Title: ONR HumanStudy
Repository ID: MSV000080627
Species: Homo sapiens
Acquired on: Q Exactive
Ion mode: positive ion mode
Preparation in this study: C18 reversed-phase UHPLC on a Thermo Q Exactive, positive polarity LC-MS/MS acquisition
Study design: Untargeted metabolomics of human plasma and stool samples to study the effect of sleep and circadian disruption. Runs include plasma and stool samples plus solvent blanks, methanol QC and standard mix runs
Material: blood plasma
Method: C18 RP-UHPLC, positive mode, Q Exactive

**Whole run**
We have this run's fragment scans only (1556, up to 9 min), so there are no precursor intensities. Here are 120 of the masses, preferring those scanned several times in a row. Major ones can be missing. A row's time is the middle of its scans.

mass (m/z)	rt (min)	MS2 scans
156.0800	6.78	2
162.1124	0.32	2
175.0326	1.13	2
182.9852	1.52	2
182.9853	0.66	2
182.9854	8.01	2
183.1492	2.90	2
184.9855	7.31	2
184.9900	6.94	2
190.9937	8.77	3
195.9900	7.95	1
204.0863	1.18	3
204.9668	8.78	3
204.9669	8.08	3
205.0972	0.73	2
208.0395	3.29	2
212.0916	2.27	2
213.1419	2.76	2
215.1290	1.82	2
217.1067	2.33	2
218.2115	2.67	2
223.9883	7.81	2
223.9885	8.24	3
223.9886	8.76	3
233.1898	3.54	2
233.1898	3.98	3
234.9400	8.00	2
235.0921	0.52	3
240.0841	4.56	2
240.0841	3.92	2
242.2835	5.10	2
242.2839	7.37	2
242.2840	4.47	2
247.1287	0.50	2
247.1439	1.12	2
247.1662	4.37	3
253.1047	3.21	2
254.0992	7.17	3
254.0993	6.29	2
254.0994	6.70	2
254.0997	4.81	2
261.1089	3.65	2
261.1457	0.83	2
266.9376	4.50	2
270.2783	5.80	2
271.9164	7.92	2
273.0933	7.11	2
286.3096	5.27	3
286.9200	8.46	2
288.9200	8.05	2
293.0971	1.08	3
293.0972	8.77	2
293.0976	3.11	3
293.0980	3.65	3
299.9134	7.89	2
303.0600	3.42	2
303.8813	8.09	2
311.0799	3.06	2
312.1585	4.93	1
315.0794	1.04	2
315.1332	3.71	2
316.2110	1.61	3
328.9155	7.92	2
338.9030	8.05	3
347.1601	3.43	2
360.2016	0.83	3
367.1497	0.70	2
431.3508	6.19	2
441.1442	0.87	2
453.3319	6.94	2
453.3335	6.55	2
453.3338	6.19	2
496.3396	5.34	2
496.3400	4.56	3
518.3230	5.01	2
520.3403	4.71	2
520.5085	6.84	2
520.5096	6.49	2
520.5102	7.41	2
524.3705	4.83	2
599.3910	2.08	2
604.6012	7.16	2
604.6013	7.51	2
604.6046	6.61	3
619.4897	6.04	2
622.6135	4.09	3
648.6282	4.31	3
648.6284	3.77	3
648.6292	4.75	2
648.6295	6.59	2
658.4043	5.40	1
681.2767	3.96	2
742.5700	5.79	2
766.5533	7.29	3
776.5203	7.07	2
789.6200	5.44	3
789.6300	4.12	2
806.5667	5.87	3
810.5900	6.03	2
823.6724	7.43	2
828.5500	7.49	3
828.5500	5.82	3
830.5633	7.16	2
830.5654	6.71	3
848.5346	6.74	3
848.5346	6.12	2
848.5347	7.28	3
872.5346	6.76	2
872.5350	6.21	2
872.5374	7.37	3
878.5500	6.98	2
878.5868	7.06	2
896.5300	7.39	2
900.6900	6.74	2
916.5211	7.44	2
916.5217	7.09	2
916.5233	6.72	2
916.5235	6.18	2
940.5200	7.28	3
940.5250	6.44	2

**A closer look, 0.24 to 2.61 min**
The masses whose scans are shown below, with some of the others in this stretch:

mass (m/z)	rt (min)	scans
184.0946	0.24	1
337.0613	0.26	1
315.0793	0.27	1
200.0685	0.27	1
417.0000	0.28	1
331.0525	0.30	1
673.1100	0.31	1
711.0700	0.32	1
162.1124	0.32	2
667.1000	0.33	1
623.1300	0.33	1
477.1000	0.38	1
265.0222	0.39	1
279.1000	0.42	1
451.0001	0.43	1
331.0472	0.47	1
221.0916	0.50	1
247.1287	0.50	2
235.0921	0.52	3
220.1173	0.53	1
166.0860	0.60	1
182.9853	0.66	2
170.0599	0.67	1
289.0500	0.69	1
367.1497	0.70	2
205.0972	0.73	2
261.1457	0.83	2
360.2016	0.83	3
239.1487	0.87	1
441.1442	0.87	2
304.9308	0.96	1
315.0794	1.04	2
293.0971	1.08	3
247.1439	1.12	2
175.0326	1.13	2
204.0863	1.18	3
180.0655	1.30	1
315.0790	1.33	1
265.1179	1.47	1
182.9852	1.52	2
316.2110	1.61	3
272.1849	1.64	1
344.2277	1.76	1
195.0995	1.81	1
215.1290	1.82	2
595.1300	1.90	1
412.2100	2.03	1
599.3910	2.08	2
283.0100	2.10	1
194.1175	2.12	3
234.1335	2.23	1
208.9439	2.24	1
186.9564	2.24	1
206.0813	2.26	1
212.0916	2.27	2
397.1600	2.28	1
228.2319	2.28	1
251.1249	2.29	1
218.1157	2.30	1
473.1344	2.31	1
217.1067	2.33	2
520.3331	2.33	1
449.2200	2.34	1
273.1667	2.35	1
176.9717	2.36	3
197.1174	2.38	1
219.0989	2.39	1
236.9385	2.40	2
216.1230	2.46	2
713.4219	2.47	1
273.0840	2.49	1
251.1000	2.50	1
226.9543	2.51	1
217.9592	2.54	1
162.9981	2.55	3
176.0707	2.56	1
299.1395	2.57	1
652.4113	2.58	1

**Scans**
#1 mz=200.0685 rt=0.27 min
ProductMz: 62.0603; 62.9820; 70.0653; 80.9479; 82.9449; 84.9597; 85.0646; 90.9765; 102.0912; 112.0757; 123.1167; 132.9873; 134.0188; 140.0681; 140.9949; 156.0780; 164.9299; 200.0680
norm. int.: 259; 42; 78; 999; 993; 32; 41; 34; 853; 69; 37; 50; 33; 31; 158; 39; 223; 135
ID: Best ion formula, uncertain: C7H15KNO3+. This ion alone may not settle the call. Much of the strong signal is not assigned to this ion.

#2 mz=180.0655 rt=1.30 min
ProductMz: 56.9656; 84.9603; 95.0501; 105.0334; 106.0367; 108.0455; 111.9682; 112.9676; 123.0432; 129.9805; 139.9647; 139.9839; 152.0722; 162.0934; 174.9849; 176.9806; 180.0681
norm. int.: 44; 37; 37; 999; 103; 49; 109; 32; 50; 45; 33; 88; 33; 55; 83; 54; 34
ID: The ion is C9H10NO3+.

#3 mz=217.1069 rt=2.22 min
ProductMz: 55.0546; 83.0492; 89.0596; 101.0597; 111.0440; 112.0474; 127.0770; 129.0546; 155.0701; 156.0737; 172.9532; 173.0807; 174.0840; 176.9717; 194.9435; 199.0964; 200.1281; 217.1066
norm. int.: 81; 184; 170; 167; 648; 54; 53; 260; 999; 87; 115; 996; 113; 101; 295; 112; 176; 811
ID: Fragment formulas: 173.0807 C8H13O4+, 155.0701 C8H11O3+, 111.0440 C6H7O2+. [M+H]+ of C10H16O5; best candidate, uncertain: Lactone G (AA-DEG), O=C1CCCCC(=O)OCCOCCO1.
Structure candidates for C10H16O5 [M+H]+, most likely first: Lactone G (AA-DEG), O=C1CCCCC(=O)OCCOCCO1, p=62%; other, p=38%

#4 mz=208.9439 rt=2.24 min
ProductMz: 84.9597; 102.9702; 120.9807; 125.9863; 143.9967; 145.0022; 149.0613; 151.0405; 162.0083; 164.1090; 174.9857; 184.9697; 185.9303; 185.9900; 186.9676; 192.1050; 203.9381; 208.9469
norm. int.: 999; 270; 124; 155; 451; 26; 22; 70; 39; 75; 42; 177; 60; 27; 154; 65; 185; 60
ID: Likely inorganic or metal-containing ion.

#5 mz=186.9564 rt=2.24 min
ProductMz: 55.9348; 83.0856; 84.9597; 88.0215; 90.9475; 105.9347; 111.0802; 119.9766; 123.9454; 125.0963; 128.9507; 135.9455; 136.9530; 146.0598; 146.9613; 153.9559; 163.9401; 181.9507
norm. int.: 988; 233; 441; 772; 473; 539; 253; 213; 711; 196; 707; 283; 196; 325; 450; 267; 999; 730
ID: Likely inorganic or metal-containing ion.

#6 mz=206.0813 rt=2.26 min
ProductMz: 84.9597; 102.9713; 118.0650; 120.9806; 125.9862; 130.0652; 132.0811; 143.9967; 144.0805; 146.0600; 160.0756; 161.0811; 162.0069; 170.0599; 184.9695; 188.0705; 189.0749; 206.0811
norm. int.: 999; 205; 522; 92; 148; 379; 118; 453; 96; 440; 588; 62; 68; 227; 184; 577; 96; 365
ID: Assigned product ions: 188.0705 C11H10NO2+, 160.0756 C10H10NO+, 118.0650 C8H8N+. [M+H]+ of C11H11NO3, probably Indolelactic acid, O=C(O)C(O)Cc1c[nH]c2ccccc12. Class: Indoles and derivatives.
Structure candidates for C11H11NO3 [M+H]+, most likely first: Indolelactic acid, O=C(O)C(O)Cc1c[nH]c2ccccc12, p=84%; 2-hydroxy-3-(1H-indol-5-yl)propanoic acid, O=C(O)C(O)Cc1ccc2[nH]ccc2c1, p=5%; other, p=11%

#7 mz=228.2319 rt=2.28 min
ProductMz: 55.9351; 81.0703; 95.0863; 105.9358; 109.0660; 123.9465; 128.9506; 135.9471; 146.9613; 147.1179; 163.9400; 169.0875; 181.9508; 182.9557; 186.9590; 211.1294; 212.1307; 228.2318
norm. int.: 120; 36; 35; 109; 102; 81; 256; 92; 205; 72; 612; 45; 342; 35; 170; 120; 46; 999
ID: Likely inorganic or metal-containing ion.

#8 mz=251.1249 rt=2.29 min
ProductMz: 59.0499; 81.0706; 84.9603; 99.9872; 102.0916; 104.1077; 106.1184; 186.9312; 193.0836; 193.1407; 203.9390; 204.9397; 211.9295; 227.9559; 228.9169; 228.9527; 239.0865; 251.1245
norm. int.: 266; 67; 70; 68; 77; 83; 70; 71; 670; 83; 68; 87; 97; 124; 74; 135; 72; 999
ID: Peaks explained: 193.0836 C9H14NaO3+, 81.0706 C6H9+, 59.0499 C3H7O+. Best ion formula, uncertain: C12H20NaO4+.

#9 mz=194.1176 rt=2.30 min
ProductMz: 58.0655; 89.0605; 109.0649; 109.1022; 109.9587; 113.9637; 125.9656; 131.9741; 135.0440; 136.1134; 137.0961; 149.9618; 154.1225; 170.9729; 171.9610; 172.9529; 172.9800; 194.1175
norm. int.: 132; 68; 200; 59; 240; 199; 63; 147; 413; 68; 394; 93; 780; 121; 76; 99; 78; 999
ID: Best ion formula, uncertain: C11H16NO2+.
Structure candidates for C11H16NO2 [M]+, most likely first: (4-carboxyphenyl)methyl-trimethylazanium, C[N+](C)(C)Cc1ccc(C(=O)O)cc1, p=12%; other, p=88%

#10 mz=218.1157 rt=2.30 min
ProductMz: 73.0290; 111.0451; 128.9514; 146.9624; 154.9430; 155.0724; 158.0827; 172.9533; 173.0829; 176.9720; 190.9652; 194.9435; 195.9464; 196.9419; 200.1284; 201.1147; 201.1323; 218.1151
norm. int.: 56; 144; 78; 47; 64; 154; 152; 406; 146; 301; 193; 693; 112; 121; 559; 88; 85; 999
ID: The ion is C11H17NNaO2+. This ion alone may not settle the call. Much of the strong signal is not assigned to this ion.

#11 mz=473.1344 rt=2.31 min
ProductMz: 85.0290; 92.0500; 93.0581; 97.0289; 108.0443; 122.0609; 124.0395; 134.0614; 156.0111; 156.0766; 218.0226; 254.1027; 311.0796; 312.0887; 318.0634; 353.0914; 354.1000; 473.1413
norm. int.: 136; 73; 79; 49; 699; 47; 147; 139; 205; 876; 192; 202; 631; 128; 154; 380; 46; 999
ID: Neutral losses: C6H10O5 to 311.0796. Low-mass fragments fit 124.0395 C6H6NO2+, 122.0609 C7H8NO+, 97.0289 C5H5O2+, 92.0500 C6H6N+, 85.0290 C4H5O2+.

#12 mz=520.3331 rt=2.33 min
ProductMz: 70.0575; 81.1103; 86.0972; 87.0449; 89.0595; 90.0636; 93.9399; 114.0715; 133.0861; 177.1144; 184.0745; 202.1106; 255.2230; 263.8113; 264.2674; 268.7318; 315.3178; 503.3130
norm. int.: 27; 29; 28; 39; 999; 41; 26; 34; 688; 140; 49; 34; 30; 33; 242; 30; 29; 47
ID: Peaks explained: 133.0861 C6H13O3+, 89.0595 C4H9O2+. The ion is C22H50NO12+. Class: Organooxygen compounds.

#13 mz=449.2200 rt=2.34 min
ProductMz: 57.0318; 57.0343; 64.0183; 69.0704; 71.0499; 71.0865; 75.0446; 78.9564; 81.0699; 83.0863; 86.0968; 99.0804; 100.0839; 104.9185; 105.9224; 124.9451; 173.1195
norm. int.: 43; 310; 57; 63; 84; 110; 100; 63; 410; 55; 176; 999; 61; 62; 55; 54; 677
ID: Low-mass fragments fit 86.0968 C5H12N+, 81.0699 C6H9+, 75.0446 C3H7O2+, 71.0865 C5H11+, 57.0343 C3H5O+. Often a marker: 86.0968 (leucine or isoleucine immonium); isomers are possible.

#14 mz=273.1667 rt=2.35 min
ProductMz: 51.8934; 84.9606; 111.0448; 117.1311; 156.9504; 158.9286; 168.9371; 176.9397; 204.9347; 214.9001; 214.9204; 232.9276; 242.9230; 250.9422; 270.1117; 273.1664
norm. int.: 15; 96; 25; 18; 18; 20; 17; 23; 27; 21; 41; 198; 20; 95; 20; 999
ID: Likely inorganic or metal-containing ion.

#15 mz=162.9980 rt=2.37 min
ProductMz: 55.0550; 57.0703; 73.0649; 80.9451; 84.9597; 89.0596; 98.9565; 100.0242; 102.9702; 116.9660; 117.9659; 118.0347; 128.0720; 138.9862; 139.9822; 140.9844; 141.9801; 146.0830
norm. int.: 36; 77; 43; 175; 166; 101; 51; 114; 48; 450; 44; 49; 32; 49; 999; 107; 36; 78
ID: Likely inorganic or metal-containing ion.

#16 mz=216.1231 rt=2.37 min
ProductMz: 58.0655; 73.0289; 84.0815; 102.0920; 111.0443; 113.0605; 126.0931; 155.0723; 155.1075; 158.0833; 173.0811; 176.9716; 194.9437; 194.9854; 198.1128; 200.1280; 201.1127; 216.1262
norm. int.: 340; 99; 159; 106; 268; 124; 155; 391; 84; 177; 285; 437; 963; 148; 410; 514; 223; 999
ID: Neutral losses: H2O to 198.1128, C5H8O4 to 84.0815. Low-mass fragments fit 113.0605 C6H9O2+, 111.0443 C6H7O2+, 102.0920 C5H12NO+, 84.0815 C5H10N+, 58.0655 C3H8N+. Often a marker: 84.0815 (lysine or pipecolate immonium); isomers are possible.

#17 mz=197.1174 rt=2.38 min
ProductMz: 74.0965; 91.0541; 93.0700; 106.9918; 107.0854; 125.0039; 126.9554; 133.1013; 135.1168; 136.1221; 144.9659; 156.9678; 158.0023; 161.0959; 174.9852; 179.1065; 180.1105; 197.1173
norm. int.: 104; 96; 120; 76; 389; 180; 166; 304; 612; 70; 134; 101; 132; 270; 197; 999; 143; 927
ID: [M+H]+ of C11H16O3, probably Loliolide, CC1(C)CC(O)CC2(C)OC(=O)C=C12.
Structure candidates for C11H16O3 [M+H]+, most likely first: Loliolide, CC1(C)CC(O)CC2(C)OC(=O)C=C12, p=71%; 8-hydroxy-5,5-dimethyl-4-oxatricyclo[5.2.1.02,6]decan-3-one, CC1(C)OC(=O)C2C3CC(O)C(C3)C21, p=4%; other, p=25%

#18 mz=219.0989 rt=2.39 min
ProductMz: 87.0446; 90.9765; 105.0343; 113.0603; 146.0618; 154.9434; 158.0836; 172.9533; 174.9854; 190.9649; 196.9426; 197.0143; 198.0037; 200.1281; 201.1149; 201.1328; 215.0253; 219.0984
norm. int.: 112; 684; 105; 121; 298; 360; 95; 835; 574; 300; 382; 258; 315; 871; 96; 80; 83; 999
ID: Appears at about the same time as scan 17, and together they fit one molecule, C11H16O3, as [M+H]+ there and [M+Na]+ here. The ion is then C11H16NaO3+.

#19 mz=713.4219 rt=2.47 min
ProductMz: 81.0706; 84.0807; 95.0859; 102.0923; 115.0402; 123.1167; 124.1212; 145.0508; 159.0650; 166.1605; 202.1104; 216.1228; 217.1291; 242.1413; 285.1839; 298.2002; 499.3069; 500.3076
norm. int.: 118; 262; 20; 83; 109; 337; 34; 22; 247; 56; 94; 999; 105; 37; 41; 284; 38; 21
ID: Peaks explained: 298.2002 C16H28NO4+, 216.1228 C10H18NO4+, 123.1167 C9H15+. Best ion formula, uncertain: C36H61N2O12+.

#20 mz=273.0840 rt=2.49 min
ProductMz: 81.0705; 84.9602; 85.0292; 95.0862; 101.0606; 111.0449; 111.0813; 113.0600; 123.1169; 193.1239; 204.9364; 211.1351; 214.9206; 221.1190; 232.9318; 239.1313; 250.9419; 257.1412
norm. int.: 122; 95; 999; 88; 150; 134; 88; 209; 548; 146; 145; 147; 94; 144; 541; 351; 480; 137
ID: The ion is C12H14N2NaO4+. This ion alone may not settle the call.

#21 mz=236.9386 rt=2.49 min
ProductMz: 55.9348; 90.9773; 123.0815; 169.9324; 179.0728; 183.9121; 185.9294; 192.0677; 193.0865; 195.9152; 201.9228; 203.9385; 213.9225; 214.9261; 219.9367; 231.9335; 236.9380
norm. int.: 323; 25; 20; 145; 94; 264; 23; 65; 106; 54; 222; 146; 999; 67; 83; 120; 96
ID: Likely inorganic or metal-containing ion.

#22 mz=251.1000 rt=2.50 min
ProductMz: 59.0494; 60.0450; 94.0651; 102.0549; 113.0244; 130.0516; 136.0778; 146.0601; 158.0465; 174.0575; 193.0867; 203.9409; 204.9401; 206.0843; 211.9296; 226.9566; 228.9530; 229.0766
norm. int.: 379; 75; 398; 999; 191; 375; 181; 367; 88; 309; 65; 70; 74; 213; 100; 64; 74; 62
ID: Low-mass fragments fit 102.0549 C4H8NO2+, 94.0651 C6H8N+, 60.0450 C2H6NO+, 59.0494 C3H7O+.

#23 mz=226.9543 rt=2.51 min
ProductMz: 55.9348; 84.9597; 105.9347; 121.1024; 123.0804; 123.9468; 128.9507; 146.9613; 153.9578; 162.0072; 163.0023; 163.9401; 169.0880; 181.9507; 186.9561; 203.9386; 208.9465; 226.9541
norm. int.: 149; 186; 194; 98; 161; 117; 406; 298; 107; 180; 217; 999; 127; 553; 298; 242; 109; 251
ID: Likely salt cluster ion.

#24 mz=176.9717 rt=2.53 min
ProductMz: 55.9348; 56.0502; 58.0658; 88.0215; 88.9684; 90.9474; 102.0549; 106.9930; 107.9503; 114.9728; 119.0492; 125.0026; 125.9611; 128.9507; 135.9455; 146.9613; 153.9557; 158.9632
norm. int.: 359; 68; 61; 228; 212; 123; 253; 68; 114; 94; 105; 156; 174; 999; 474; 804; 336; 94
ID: Likely inorganic or metal-containing ion.

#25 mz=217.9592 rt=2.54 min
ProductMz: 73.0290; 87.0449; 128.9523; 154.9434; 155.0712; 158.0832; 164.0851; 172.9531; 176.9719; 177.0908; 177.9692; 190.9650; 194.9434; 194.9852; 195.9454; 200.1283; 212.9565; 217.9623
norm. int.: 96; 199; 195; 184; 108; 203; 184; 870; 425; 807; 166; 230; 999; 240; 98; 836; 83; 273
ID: Likely inorganic or metal-containing ion.

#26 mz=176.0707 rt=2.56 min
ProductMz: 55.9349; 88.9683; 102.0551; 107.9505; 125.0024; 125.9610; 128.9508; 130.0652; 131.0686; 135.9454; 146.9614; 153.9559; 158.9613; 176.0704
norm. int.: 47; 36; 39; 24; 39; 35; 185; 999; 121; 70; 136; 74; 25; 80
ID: [M+H]+ of C10H9NO2, probably Indole-3-acetic acid, O=C(O)Cc1c[nH]c2ccccc12. Class: Indoles and derivatives.
Structure candidates for C10H9NO2 [M+H]+, most likely first: Indole-3-acetic acid, O=C(O)Cc1c[nH]c2ccccc12, p=78%; other, p=22%

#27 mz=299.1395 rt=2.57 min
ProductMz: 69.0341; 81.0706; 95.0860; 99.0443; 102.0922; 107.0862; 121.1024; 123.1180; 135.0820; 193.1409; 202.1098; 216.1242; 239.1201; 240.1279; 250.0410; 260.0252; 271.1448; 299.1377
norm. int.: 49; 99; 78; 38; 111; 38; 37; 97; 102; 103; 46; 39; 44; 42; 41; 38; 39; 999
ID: Best ion formula, uncertain: C17H19N2O3+. This scan alone may not settle the call.

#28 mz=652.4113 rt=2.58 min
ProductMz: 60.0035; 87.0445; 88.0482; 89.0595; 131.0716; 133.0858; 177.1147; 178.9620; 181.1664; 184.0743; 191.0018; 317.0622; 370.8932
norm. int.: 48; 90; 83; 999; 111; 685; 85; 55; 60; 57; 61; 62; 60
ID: Assigned product ions: 133.0858 C6H13O3+, 89.0595 C4H9O2+. [M+NH4]+ of C28H58O15, probably HO-PEG14-OH, OCCOCCOCCOCCOCCOCCOCCOCCOCCOCCOCCOCCOCCOCCO. Class: Organooxygen compounds.
Structure candidates for C28H58O15 [M+NH4]+, most likely first: HO-PEG14-OH, OCCOCCOCCOCCOCCOCCOCCOCCOCCOCCOCCOCCOCCOCCO, p=84%; other, p=16%

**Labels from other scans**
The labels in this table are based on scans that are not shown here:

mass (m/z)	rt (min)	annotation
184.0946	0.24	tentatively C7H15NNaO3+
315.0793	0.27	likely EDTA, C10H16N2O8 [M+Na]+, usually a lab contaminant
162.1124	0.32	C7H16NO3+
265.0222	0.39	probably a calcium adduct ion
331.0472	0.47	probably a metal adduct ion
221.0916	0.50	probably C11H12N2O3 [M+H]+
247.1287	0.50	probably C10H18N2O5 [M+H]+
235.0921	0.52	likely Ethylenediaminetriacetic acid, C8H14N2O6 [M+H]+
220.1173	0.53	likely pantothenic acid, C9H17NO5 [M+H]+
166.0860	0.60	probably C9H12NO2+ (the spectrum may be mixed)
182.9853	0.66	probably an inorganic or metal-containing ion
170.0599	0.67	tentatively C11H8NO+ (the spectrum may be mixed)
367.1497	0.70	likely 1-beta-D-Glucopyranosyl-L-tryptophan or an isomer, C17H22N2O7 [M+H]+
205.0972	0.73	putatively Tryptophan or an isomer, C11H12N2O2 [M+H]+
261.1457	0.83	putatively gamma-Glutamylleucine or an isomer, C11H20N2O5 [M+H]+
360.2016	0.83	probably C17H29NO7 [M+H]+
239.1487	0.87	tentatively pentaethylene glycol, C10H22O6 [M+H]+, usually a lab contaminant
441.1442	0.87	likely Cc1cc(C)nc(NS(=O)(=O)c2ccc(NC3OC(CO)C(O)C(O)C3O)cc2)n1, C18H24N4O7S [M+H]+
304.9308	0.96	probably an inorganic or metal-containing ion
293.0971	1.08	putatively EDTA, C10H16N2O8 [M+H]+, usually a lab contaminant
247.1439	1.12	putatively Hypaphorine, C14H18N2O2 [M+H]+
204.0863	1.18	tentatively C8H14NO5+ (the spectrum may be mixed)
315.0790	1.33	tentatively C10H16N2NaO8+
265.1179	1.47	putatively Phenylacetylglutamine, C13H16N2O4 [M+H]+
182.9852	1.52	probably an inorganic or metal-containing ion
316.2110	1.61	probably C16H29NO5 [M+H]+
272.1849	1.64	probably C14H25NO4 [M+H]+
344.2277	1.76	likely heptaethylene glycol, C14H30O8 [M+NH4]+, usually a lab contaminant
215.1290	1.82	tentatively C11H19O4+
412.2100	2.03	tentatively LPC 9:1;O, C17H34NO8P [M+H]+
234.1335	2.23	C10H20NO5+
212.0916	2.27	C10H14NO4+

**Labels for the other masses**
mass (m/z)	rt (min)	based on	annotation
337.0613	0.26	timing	probably [M+2Na-H]+ of the molecule that gives 315.0793 (likely EDTA), usually a lab contaminant
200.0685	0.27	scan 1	tentatively C7H15KNO3+ (the spectrum may be mixed)
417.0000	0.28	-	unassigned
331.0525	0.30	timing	probably [M+K]+ of the molecule that gives 315.0793 (likely EDTA), usually a lab contaminant
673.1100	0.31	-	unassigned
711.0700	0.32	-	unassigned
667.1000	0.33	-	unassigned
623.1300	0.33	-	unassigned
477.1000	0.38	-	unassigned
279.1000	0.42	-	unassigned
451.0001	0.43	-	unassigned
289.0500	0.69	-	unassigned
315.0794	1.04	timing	probably [M+Na]+ of the molecule that gives 293.0971 (putatively EDTA), usually a lab contaminant
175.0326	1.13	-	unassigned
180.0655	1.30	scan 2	C9H10NO3+
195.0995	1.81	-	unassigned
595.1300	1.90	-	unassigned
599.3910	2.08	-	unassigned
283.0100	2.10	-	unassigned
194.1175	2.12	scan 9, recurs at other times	tentatively C11H16NO2+ (perhaps background, or a peak's tail)
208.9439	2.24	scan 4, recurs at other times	probably an inorganic or metal-containing ion (perhaps background, or a peak's tail)
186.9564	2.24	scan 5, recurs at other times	probably an inorganic or metal-containing ion (perhaps background, or a peak's tail)
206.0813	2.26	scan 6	likely Indolelactic acid, C11H11NO3 [M+H]+
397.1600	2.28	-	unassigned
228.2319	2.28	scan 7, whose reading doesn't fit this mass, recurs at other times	unassigned (perhaps background, or a peak's tail)
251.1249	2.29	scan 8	tentatively C12H20NaO4+
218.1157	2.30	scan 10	probably C11H17NNaO2+ (the spectrum may be mixed)
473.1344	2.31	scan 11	unassigned
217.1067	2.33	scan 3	tentatively Lactone G (AA-DEG), C10H16O5 [M+H]+, usually a lab contaminant
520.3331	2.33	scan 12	C22H50NO12+
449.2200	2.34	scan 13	unassigned
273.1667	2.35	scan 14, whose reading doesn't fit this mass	unassigned
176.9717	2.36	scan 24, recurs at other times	probably an inorganic or metal-containing ion (perhaps background, or a peak's tail)
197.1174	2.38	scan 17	likely Loliolide, C11H16O3 [M+H]+
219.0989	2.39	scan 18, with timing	probably [M+Na]+ of the molecule that gives 197.1174 (likely Loliolide)
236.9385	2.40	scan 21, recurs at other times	probably an inorganic or metal-containing ion (perhaps background, or a peak's tail)
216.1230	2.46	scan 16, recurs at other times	unassigned (perhaps background, or a peak's tail)
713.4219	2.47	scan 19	tentatively C36H61N2O12+
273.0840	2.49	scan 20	probably C12H14N2NaO4+
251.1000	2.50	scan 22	unassigned
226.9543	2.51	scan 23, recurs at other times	probably a salt cluster ion (perhaps background, or a peak's tail)
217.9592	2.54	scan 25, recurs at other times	probably an inorganic or metal-containing ion (perhaps background, or a peak's tail)
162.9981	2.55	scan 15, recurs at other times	probably an inorganic or metal-containing ion (perhaps background, or a peak's tail)
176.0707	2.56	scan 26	likely Indole-3-acetic acid, C10H9NO2 [M+H]+
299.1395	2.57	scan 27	tentatively C17H19N2O3+
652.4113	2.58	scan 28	likely HO-PEG14-OH, C28H58O15 [M+NH4]+, usually a lab contaminant

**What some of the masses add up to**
- At 0.27 min, 3 masses probably come from one molecule, likely EDTA (C10H16N2O8), usually a lab contaminant: 315.0793 [M+Na]+, 331.0525 [M+K]+ and 337.0613 [M+2Na-H]+.
- At 1.08 min, 2 masses probably come from one molecule, putatively EDTA (C10H16N2O8), usually a lab contaminant: 293.0971 [M+H]+ and 315.0794 [M+Na]+.
- At 2.38 min, 2 masses probably come from one molecule, likely Loliolide (C11H16O3): 197.1174 [M+H]+ and 219.0989 [M+Na]+.